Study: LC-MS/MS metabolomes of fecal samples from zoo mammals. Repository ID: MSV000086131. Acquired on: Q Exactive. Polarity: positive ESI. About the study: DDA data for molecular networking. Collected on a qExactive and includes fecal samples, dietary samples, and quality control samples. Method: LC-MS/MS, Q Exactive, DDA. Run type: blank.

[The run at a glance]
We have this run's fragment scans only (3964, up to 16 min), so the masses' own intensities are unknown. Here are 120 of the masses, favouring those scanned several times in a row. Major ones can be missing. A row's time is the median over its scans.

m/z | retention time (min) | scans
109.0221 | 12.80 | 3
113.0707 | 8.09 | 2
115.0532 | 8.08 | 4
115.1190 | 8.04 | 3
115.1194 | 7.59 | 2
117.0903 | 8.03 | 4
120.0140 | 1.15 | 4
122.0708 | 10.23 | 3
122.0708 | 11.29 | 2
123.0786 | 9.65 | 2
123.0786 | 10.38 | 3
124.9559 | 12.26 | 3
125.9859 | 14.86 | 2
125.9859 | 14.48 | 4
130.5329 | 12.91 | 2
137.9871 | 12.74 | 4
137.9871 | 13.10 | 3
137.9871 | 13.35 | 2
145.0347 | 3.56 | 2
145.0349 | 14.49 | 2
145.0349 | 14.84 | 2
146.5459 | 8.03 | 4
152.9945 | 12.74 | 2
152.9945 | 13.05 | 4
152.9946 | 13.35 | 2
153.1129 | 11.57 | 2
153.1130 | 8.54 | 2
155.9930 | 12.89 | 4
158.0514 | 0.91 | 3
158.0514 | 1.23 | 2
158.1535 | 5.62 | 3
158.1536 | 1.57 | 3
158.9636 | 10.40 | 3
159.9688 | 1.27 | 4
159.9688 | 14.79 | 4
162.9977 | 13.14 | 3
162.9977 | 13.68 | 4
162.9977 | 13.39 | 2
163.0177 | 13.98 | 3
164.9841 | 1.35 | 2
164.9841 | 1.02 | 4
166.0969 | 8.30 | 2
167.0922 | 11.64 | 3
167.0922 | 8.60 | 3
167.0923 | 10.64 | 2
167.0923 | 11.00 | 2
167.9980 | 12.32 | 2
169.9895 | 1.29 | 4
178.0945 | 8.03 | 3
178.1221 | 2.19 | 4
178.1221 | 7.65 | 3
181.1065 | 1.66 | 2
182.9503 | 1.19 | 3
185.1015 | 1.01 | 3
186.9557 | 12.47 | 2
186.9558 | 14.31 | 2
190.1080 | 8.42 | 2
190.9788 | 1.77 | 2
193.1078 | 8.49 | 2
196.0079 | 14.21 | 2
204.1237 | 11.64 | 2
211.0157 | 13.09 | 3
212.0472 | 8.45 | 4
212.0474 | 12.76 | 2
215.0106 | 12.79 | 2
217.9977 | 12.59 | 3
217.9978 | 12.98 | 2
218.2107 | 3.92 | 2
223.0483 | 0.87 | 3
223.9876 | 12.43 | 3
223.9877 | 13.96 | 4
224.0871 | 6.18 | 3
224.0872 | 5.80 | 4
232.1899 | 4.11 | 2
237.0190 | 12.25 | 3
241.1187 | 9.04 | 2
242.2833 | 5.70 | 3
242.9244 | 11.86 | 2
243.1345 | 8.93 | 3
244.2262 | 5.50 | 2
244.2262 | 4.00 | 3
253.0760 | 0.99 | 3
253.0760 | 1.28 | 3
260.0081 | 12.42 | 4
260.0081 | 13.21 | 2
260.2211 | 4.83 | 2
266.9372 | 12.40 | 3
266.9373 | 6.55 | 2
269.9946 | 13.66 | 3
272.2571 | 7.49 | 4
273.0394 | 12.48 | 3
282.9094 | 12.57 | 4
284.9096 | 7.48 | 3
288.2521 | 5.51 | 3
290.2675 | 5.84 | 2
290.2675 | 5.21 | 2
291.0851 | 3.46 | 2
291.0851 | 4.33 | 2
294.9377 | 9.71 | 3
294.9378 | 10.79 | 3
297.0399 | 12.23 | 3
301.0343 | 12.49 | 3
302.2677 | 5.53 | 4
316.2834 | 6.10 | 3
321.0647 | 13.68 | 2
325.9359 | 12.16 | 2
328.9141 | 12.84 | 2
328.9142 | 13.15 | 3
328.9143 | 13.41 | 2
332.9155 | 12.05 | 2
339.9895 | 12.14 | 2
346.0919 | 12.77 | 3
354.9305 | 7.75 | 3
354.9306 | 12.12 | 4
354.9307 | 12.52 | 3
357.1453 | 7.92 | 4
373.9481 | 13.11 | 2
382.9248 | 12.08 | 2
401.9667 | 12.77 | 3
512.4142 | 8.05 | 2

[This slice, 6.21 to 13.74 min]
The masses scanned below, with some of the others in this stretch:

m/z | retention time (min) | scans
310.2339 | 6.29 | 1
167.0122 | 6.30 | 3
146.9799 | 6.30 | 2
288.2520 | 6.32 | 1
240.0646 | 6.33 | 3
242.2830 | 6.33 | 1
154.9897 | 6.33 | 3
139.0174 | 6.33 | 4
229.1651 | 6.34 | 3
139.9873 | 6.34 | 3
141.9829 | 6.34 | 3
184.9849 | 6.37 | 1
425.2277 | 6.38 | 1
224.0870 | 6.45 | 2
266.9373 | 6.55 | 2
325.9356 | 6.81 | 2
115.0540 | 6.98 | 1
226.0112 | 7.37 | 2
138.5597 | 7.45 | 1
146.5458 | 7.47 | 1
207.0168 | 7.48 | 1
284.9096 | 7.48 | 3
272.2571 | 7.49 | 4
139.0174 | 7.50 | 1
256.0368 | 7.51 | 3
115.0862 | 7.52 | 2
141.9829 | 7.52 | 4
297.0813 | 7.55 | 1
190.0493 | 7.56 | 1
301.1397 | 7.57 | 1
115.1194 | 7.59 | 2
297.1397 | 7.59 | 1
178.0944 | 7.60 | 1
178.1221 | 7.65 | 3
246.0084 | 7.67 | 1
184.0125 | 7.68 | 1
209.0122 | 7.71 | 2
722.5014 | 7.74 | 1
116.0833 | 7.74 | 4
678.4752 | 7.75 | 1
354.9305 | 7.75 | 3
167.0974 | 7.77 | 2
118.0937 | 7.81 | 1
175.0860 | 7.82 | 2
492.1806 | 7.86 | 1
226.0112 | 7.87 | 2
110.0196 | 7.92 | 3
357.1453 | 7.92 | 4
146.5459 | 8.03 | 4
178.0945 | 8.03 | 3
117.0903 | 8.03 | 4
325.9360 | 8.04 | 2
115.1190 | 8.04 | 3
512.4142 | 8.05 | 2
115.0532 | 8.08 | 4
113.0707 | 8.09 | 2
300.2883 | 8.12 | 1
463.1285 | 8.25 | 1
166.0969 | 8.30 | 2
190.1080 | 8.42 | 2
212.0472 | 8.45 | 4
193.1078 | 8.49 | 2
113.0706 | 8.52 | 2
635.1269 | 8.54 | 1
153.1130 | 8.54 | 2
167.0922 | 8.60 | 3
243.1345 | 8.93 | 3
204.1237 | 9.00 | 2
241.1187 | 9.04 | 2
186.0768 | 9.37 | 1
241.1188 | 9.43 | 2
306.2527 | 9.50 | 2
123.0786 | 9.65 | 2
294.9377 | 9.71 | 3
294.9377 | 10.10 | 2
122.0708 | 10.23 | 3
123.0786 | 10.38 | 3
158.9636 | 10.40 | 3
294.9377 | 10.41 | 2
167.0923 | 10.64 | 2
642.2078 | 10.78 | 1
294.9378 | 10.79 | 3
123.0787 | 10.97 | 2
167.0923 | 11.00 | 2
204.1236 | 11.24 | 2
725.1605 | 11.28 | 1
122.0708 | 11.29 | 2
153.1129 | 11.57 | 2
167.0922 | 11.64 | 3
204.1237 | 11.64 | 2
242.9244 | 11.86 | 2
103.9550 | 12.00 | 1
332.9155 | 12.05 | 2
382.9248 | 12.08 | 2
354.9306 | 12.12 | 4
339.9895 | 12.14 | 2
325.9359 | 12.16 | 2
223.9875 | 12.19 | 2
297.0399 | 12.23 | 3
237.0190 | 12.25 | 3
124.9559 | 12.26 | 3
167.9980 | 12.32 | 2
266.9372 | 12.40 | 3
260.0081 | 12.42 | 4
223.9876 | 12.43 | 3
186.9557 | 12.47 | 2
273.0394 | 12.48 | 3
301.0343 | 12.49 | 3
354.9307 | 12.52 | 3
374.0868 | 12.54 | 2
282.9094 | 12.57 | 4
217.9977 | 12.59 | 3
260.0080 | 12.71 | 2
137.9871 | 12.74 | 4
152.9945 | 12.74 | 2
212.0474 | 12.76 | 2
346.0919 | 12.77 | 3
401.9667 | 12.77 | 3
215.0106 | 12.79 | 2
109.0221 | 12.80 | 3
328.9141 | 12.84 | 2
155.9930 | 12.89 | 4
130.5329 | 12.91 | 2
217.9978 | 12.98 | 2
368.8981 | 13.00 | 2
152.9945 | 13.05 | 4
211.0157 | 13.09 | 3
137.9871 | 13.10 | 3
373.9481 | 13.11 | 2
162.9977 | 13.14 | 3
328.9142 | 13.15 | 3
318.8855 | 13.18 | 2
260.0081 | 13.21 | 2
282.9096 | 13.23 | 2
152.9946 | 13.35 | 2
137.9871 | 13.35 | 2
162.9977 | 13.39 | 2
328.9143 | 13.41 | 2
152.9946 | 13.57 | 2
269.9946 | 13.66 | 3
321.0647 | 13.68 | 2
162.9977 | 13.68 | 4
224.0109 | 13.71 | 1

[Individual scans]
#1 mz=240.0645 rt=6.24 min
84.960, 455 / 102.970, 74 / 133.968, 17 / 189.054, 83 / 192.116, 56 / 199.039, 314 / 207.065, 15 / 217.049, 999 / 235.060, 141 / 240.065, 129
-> Likely calcium adduct ion: CaC8H14N3O3+. (p = 0.84)

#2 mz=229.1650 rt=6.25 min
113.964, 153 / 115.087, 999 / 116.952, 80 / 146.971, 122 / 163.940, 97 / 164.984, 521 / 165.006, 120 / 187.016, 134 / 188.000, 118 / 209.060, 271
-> The ion is C10H21N4O2+.

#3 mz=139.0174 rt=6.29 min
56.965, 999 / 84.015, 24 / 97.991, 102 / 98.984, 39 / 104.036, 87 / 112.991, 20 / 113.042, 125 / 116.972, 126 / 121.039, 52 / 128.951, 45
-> Likely calcium adduct ion: CaC4H7N2O+. (p = 0.92)

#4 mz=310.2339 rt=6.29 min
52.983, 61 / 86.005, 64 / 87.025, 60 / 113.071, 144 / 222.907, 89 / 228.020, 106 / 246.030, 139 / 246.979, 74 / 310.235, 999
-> The ion is C16H33NNaO3+. Another ion of the same compound would help confirm this.

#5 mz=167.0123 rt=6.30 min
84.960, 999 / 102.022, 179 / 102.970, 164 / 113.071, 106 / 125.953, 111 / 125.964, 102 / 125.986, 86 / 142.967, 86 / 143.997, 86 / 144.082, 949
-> Likely calcium adduct ion: CaC5H7N2O2+. (p = 0.60)

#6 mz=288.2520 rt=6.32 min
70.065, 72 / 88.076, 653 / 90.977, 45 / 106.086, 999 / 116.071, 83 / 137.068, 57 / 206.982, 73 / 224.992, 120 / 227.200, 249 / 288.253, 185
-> [M+H]+ of Lauryl diethanolamide (C16H33NO3); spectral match. CCCCCCCCCCCC(=O)N(CCO)CCO The spectrum does not place double bonds or branches.
Fragment ions:
- 288.253: C16H34NO3+ (precursor)
- 227.200: C14H27O2+ loss of C2H7NO
- 106.086: C4H12NO2+ loss of C12H22O
- 88.076: C4H10NO+
- 70.065: C4H8N+

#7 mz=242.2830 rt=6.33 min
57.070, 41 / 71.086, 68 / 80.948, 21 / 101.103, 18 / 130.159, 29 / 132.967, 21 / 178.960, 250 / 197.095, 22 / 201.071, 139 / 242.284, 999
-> By mass alone: 130.159 C8H20N+, 71.086 C5H11+, 57.070 C4H9+.

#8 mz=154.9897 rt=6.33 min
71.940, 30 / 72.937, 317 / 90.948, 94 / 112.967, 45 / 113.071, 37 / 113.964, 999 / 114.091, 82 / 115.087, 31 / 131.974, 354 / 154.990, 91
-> Reads as inorganic or metal-containing ion. (p = 0.80)

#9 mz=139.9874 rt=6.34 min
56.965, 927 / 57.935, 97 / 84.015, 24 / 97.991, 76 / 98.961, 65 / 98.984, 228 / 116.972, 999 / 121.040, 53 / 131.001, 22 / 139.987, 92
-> Reads as inorganic or metal-containing ion. (p = 0.80)

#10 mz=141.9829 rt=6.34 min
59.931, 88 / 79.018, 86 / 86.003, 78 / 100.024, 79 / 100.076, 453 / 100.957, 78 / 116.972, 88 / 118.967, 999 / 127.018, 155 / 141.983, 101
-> Reads as inorganic or metal-containing ion. (p = 0.80)

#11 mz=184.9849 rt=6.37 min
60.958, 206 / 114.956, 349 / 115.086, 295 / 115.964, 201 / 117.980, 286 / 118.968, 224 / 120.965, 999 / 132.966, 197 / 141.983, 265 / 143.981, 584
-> Reads as inorganic or metal-containing ion. (p = 0.80)

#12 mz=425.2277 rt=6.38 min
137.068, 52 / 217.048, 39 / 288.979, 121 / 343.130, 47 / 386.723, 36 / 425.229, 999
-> Ion formula probably C24H34NaO5+. A better scan would help confirm this.

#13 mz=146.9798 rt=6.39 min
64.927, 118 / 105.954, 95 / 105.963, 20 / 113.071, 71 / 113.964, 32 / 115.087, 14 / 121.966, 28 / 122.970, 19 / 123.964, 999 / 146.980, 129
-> Reads as inorganic or metal-containing ion. (p = 0.80)

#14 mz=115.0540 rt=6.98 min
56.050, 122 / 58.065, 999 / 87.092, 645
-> Ion formula probably C9H7+. Possibly formed in the source.

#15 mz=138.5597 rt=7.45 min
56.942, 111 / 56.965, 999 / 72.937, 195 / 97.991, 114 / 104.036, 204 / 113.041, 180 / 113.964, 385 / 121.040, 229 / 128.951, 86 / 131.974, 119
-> Reads as inorganic or metal-containing ion. (p = 0.80)

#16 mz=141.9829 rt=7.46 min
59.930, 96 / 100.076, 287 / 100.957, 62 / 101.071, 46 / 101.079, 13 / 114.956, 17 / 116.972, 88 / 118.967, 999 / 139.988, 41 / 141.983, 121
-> Reads as inorganic or metal-containing ion. (p = 0.80)

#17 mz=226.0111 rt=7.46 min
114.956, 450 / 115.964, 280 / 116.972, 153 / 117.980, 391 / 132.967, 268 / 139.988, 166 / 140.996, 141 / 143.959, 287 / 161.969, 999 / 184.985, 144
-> Reads as inorganic or metal-containing ion. (p = 0.80)

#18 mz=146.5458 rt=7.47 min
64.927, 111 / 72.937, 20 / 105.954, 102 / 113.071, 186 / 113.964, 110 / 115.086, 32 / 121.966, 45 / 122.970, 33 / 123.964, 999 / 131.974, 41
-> Reads as inorganic or metal-containing ion. (p = 0.80)

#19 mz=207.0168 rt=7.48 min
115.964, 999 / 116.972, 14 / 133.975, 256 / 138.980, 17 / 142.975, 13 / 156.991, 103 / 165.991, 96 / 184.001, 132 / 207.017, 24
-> Reads as inorganic or metal-containing ion. (p = 0.80)

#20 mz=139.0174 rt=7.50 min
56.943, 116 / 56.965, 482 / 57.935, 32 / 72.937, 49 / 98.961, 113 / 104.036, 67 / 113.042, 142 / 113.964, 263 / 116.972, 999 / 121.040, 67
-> Reads as inorganic or metal-containing ion. (p = 0.80)

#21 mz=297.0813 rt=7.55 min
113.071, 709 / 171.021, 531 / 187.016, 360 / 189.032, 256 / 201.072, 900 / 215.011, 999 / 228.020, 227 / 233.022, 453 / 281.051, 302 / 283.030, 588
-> By mass alone: 113.071 C5H9N2O+.

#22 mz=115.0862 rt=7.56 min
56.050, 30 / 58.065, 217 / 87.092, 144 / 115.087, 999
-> Tentatively 1,3-Dimethyl-2-imidazolidinone, CN1CCN(C)C1=O (C5H10N2O, [M+H]+). (p = 0.68).
Candidates for C5H10N2O [M+H]+, with the chance of each:
- 1,3-Dimethyl-2-imidazolidinone, CN1CCN(C)C1=O (0.68)
- 1-methylpiperazin-2-one, CN1CCNCC1=O (0.07)
- other (0.25)
Fragment ions:
- 115.087: C5H11N2O+ (precursor)
- 87.092: C4H11N2+ loss of CO
- 58.065: C3H8N+ loss of C2H3NO
- 56.050: C3H6N+ loss of C2H5NO

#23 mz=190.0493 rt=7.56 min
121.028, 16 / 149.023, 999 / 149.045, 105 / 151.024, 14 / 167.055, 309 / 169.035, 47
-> Ion formula probably C10H8NO3+. (p = 0.66).
Fragment ions:
- 149.023: C8H5O3+ loss of C2H3N

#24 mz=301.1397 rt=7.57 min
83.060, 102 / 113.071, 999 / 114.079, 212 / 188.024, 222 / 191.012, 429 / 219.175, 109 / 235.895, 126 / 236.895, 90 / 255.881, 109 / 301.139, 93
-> Ion formula probably C16H22NaO4+. Another ion of the same compound would help confirm this. Some main peaks are unassigned, so the spectrum may be mixed.

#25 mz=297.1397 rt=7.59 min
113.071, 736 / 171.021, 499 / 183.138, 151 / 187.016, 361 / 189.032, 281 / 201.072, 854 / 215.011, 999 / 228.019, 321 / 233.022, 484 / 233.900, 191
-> Reads as metal adduct ion. (p = 0.58)

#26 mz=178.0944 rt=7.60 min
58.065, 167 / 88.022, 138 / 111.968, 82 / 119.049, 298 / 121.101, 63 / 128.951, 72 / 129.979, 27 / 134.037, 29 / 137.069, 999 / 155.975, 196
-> By mass alone: 58.065 C3H8N+.

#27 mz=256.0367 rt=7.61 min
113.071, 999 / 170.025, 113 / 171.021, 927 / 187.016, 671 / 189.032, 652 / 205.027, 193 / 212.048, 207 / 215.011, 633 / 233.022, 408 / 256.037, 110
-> Precursor loses CO2 to 212.048. By mass alone: 113.071 C5H9N2O+.

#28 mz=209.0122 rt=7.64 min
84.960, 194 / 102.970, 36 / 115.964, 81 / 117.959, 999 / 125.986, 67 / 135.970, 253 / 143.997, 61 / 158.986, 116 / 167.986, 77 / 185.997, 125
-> Reads as inorganic or metal-containing ion. (p = 0.80)

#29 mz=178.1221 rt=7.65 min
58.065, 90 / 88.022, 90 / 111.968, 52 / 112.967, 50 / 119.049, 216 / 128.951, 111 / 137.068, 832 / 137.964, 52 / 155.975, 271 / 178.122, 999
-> Ion formula probably C11H16NO+.

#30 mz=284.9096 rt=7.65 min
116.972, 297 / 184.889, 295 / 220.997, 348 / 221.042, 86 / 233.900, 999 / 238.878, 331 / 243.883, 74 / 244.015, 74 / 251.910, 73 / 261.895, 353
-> Reads as inorganic or metal-containing ion. (p = 0.80)

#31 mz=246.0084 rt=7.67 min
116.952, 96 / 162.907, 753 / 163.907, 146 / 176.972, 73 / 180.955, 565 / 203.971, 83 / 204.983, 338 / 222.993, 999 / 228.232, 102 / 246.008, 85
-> Reads as inorganic or metal-containing ion. (p = 0.80)

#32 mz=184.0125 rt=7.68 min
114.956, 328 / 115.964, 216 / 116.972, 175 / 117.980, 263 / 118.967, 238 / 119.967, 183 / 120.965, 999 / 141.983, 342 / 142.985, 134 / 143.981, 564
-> Reads as inorganic or metal-containing ion. (p = 0.80)

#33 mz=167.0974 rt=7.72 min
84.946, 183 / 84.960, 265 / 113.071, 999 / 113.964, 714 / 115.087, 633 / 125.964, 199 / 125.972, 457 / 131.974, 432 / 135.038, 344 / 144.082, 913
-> Unknown.

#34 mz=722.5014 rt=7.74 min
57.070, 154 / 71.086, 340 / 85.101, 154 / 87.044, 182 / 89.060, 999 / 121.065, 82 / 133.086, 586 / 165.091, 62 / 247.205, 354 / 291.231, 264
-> Tentatively CCCCCCCCCc1ccc(OCCOCCOCCOCCOCCOCCOCCOCCOCCOCCOCCO)cc1 or a related isomer (C37H68O12, [M+NH4]+). (p = 0.52).
Candidates for C37H68O12 [M+NH4]+, with the chance of each:
- CCCCCCCCCc1ccc(OCCOCCOCCOCCOCCOCCOCCOCCOCCOCCOCCO)cc1 (0.37)
- CCCCCCC(C)(C)c1ccc(OCCOCCOCCOCCOCCOCCOCCOCCOCCOCCOCCO)cc1 (0.11)
- CCC(C)CCC(CC)c1ccc(OCCOCCOCCOCCOCCOCCOCCOCCOCCOCCOCCO)cc1 (0.06)
- other (0.46)
Fragment ions:
- 291.231: C19H31O2+
- 247.205: C17H27O+
- 165.091: C10H13O2+
- 133.086: C6H13O3+
- 121.065: C8H9O+
- 89.060: C4H9O2+
- 87.044: C4H7O2+
- 85.101: C6H13+
- 71.086: C5H11+
- 57.070: C4H9+

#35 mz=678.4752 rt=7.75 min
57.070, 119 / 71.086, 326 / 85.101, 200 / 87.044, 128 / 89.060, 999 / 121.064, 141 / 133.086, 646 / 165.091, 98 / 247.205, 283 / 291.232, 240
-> Likely formula C35H64O11 ([M+NH4]+, ion C35H68NO11+). (p = 0.99).
Candidates for C35H64O11 [M+NH4]+, with the chance of each:
- CCCCCCCCCc1ccc(OCCOCCOCCOCCOCCOCCOCCOCCOCCOCCO)cc1 (0.29)
- CCCCCCC(C)(C)c1ccc(OCCOCCOCCOCCOCCOCCOCCOCCOCCOCCO)cc1 (0.14)
- CC(C)C(C)CC(C)(C)c1ccc(OCCOCCOCCOCCOCCOCCOCCOCCOCCOCCO)cc1 (0.06)
- CC(C)CCCCCCc1ccc(OCCOCCOCCOCCOCCOCCOCCOCCOCCOCCO)cc1 (0.03)
- other (0.48)
Fragment ions:
- 291.232: C19H31O2+
- 247.205: C17H27O+
- 165.091: C10H13O2+
- 133.086: C6H13O3+
- 121.064: C8H9O+
- 89.060: C4H9O2+
- 87.044: C4H7O2+
- 85.101: C6H13+
- 71.086: C5H11+
- 57.070: C4H9+

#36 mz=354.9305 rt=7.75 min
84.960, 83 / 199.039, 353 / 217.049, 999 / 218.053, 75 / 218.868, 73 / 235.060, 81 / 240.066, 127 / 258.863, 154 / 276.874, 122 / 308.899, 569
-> Reads as inorganic or metal-containing ion. A better scan would help confirm this. (p = 0.78)

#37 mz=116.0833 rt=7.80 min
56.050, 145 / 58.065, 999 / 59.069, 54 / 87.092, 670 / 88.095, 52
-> By mass alone: 58.065 C3H8N+, 56.050 C3H6N+.

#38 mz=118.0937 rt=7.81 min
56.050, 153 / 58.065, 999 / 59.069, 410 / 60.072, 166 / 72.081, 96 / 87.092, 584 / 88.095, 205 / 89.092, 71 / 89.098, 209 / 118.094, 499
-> Not annotated.

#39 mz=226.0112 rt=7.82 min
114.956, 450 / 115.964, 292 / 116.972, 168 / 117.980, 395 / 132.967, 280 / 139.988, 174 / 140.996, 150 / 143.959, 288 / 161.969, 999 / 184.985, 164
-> Reads as inorganic or metal-containing ion. (p = 0.80)

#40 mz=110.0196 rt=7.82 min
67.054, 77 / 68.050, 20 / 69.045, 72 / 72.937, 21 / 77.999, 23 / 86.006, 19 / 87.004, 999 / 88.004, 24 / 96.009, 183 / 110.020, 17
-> Reads as inorganic or metal-containing ion. A better scan would help confirm this. (p = 0.90)

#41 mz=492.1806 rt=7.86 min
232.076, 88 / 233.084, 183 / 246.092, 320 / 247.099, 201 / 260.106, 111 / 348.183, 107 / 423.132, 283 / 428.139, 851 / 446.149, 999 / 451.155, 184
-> Tentative formulas, best first: C31H26NO5+ 0.09.

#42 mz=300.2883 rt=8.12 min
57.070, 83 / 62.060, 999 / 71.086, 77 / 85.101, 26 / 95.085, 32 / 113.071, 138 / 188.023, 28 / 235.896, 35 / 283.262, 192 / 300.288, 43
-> [M+H]+, C18H37NO2, CCCCCCCCCCCCCCCC(=O)NCCO, Palmitoylethanolamide [level 2] Branching and double-bond position are not determined by this spectrum.
Fragment ions:
- 300.288: C18H38NO2+ (precursor)
- 283.262: C18H35O2+ loss of NH3
- 95.085: C7H11+
- 85.101: C6H13+
- 71.086: C5H11+
- 62.060: C2H8NO+
- 57.070: C4H9+

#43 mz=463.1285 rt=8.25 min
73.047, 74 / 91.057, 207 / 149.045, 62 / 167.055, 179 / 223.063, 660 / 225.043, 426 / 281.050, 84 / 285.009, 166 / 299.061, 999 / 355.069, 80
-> Reads as siloxane background ion. (p = 0.90)

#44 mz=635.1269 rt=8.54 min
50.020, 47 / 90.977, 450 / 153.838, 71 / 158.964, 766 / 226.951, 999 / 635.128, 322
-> Reads as inorganic or metal-containing ion. (p = 0.80)

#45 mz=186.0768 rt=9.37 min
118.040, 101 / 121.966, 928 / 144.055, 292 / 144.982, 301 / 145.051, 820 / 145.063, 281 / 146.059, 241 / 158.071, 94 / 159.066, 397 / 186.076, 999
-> Ion formula probably C9H8N5+. (p = 0.61).
Fragment ions:
- 186.076: C9H8N5+ (precursor)
- 159.066: C8H7N4+ loss of HCN
- 146.059: C7H6N4+•
- 145.063: C8H7N3+•
- 145.051: C7H5N4+ loss of C2H3N
- 144.055: C8H6N3+ loss of CH2N2
- 118.040: C6H4N3+ loss of C3H4N2

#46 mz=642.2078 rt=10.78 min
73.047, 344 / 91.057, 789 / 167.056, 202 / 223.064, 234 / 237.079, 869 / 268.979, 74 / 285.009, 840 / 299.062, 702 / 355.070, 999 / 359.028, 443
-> Reads as siloxane background ion. (p = 0.95)

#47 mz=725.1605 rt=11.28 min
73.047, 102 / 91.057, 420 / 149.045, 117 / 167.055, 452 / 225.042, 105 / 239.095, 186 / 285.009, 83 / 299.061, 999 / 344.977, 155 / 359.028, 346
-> Reads as siloxane background ion. (p = 0.95)

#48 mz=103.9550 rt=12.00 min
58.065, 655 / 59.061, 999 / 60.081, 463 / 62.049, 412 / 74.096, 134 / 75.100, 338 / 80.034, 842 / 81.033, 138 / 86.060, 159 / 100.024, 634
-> Unknown.

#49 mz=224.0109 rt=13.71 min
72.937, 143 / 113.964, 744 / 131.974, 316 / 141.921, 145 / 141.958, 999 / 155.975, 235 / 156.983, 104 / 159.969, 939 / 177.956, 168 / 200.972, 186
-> Reads as inorganic or metal-containing ion. (p = 0.80)

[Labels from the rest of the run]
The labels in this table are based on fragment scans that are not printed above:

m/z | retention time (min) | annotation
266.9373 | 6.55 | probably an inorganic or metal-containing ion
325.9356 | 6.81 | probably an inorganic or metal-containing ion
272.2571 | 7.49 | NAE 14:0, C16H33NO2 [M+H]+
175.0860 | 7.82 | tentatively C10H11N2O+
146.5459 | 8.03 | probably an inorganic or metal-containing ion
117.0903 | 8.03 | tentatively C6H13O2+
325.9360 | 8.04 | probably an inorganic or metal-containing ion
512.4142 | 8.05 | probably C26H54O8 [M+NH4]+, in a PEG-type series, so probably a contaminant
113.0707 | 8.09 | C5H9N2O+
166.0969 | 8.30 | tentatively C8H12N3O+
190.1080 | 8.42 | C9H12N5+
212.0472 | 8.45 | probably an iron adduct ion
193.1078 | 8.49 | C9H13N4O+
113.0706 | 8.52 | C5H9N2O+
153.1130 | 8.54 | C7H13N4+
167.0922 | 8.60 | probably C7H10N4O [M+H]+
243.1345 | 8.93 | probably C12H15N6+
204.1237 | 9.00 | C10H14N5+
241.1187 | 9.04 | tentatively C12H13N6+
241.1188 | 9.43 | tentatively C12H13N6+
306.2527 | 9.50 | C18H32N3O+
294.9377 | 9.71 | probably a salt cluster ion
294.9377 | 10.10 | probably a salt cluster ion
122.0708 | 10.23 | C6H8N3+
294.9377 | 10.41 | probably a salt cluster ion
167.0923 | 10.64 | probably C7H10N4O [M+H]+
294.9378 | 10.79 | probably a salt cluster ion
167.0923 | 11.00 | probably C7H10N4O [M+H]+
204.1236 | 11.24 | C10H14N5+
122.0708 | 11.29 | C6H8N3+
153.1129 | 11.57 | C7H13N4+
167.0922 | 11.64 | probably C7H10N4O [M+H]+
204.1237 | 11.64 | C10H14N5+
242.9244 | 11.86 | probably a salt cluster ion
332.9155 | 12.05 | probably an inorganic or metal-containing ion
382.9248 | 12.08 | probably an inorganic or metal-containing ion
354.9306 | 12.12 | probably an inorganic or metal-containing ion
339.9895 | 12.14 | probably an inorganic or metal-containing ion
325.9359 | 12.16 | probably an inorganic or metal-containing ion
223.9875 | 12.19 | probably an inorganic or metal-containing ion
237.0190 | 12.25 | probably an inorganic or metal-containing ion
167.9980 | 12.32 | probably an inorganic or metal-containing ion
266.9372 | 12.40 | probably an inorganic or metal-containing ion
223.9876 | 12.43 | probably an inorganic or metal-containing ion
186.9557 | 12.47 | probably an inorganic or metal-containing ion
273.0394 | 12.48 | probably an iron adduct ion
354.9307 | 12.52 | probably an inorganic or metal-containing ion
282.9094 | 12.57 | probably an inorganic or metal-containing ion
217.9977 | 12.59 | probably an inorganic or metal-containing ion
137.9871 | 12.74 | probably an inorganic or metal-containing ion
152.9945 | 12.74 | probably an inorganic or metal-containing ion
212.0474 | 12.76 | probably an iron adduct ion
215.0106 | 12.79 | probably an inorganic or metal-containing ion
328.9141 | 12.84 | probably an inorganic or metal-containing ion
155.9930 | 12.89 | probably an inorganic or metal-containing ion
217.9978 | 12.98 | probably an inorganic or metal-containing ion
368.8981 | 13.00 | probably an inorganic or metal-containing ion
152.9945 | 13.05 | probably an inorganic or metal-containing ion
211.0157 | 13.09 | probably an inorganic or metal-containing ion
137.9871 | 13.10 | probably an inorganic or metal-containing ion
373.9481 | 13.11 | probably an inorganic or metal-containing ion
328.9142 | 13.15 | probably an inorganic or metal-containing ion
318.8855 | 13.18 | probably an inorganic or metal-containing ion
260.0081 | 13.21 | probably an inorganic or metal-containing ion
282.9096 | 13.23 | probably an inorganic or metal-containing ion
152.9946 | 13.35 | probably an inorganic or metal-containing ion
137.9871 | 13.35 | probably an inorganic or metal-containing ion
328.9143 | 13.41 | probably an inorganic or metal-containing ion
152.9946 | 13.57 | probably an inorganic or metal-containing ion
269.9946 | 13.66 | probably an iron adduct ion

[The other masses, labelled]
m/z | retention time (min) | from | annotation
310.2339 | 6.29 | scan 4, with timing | probably [M+Na]+ of the molecule that gives 288.2520 (putatively Lauryl diethanolamide or an isomer), usually a lab contaminant
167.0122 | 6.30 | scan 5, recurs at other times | probably a calcium adduct ion (perhaps background, or a peak's tail)
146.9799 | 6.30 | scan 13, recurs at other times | probably an inorganic or metal-containing ion (perhaps background, or a peak's tail)
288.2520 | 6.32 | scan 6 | putatively Lauryl diethanolamide or an isomer, C16H33NO3 [M+H]+, usually a lab contaminant
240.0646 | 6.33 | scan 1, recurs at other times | probably a calcium adduct ion (perhaps background, or a peak's tail)
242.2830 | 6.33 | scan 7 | not assigned
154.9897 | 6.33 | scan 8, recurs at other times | probably an inorganic or metal-containing ion (perhaps background, or a peak's tail)
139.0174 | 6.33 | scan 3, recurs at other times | probably a calcium adduct ion (perhaps background, or a peak's tail)
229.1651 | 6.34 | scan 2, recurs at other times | probably C10H21N4O2+ (perhaps background, or a peak's tail)
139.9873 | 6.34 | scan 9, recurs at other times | probably an inorganic or metal-containing ion (perhaps background, or a peak's tail)
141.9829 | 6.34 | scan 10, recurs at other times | probably an inorganic or metal-containing ion (perhaps background, or a peak's tail)
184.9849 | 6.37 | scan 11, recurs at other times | probably an inorganic or metal-containing ion (perhaps background, or a peak's tail)
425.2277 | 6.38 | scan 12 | tentatively C24H34NaO5+
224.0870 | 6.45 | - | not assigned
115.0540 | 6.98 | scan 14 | tentatively C9H7+
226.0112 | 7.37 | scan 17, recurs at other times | probably an inorganic or metal-containing ion (perhaps background, or a peak's tail)
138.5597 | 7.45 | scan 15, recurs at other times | probably an inorganic or metal-containing ion (perhaps background, or a peak's tail)
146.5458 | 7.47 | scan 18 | probably an inorganic or metal-containing ion
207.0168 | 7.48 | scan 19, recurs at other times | probably an inorganic or metal-containing ion (perhaps background, or a peak's tail)
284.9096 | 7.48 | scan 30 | probably an inorganic or metal-containing ion
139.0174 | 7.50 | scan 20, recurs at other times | probably an inorganic or metal-containing ion (perhaps background, or a peak's tail)
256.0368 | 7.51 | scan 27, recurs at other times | not assigned (perhaps background, or a peak's tail)
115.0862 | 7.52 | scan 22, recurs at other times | tentatively 1,3-Dimethyl-2-imidazolidinone, C5H10N2O [M+H]+ (perhaps background, or a peak's tail)
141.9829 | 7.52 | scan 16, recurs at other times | probably an inorganic or metal-containing ion (perhaps background, or a peak's tail)
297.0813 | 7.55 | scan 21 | not assigned
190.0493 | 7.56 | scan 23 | tentatively C10H8NO3+
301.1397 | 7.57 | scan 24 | tentatively C16H22NaO4+ (the spectrum may be mixed)
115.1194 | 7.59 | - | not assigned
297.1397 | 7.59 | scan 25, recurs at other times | probably a metal adduct ion (perhaps background, or a peak's tail)
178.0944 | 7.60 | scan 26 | not assigned
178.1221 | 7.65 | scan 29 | tentatively C11H16NO+
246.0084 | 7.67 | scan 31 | probably an inorganic or metal-containing ion
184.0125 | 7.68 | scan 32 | probably an inorganic or metal-containing ion
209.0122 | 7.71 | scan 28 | probably an inorganic or metal-containing ion
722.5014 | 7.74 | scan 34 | tentatively CCCCCCCCCc1ccc(OCCOCCOCCOCCOCCOCCOCCOCCOCCOCCOCCO)cc1 or an isomer, C37H68O12 [M+NH4]+, usually a lab contaminant
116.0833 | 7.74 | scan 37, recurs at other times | not assigned (perhaps background, or a peak's tail)
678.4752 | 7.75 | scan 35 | probably C35H64O11 [M+NH4]+, in a PEG-type series, so probably a contaminant
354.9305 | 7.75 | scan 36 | probably an inorganic or metal-containing ion
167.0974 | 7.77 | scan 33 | not assigned
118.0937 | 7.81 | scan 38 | not assigned
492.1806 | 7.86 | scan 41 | not assigned
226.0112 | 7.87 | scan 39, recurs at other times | probably an inorganic or metal-containing ion (perhaps background, or a peak's tail)
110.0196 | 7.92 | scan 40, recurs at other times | probably an inorganic or metal-containing ion (perhaps background, or a peak's tail)
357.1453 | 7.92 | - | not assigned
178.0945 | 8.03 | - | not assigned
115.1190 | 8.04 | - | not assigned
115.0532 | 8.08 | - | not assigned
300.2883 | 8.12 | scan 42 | putatively Palmitoylethanolamide or an isomer, C18H37NO2 [M+H]+
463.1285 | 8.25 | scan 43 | probably a siloxane background ion
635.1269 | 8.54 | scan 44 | probably an inorganic or metal-containing ion
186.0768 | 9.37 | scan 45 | tentatively C9H8N5+
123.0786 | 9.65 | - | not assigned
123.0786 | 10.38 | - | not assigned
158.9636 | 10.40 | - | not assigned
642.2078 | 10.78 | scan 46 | probably a siloxane background ion
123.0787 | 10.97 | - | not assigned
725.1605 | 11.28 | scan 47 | probably a siloxane background ion
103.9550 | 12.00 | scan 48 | not assigned
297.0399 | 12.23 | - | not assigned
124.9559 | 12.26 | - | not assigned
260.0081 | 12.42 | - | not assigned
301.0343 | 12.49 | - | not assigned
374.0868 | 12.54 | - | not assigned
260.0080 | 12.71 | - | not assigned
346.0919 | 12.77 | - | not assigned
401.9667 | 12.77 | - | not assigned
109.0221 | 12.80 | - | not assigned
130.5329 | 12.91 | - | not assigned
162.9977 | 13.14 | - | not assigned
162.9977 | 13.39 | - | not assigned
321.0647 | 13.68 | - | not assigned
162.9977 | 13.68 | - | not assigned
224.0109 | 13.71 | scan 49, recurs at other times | probably an inorganic or metal-containing ion (perhaps background, or a peak's tail)

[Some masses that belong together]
- At 6.32 min, 2 masses probably come from one molecule, putatively Lauryl diethanolamide or an isomer (C16H33NO3), usually a lab contaminant: 288.2520 [M+H]+ and 310.2339 [M+Na]+.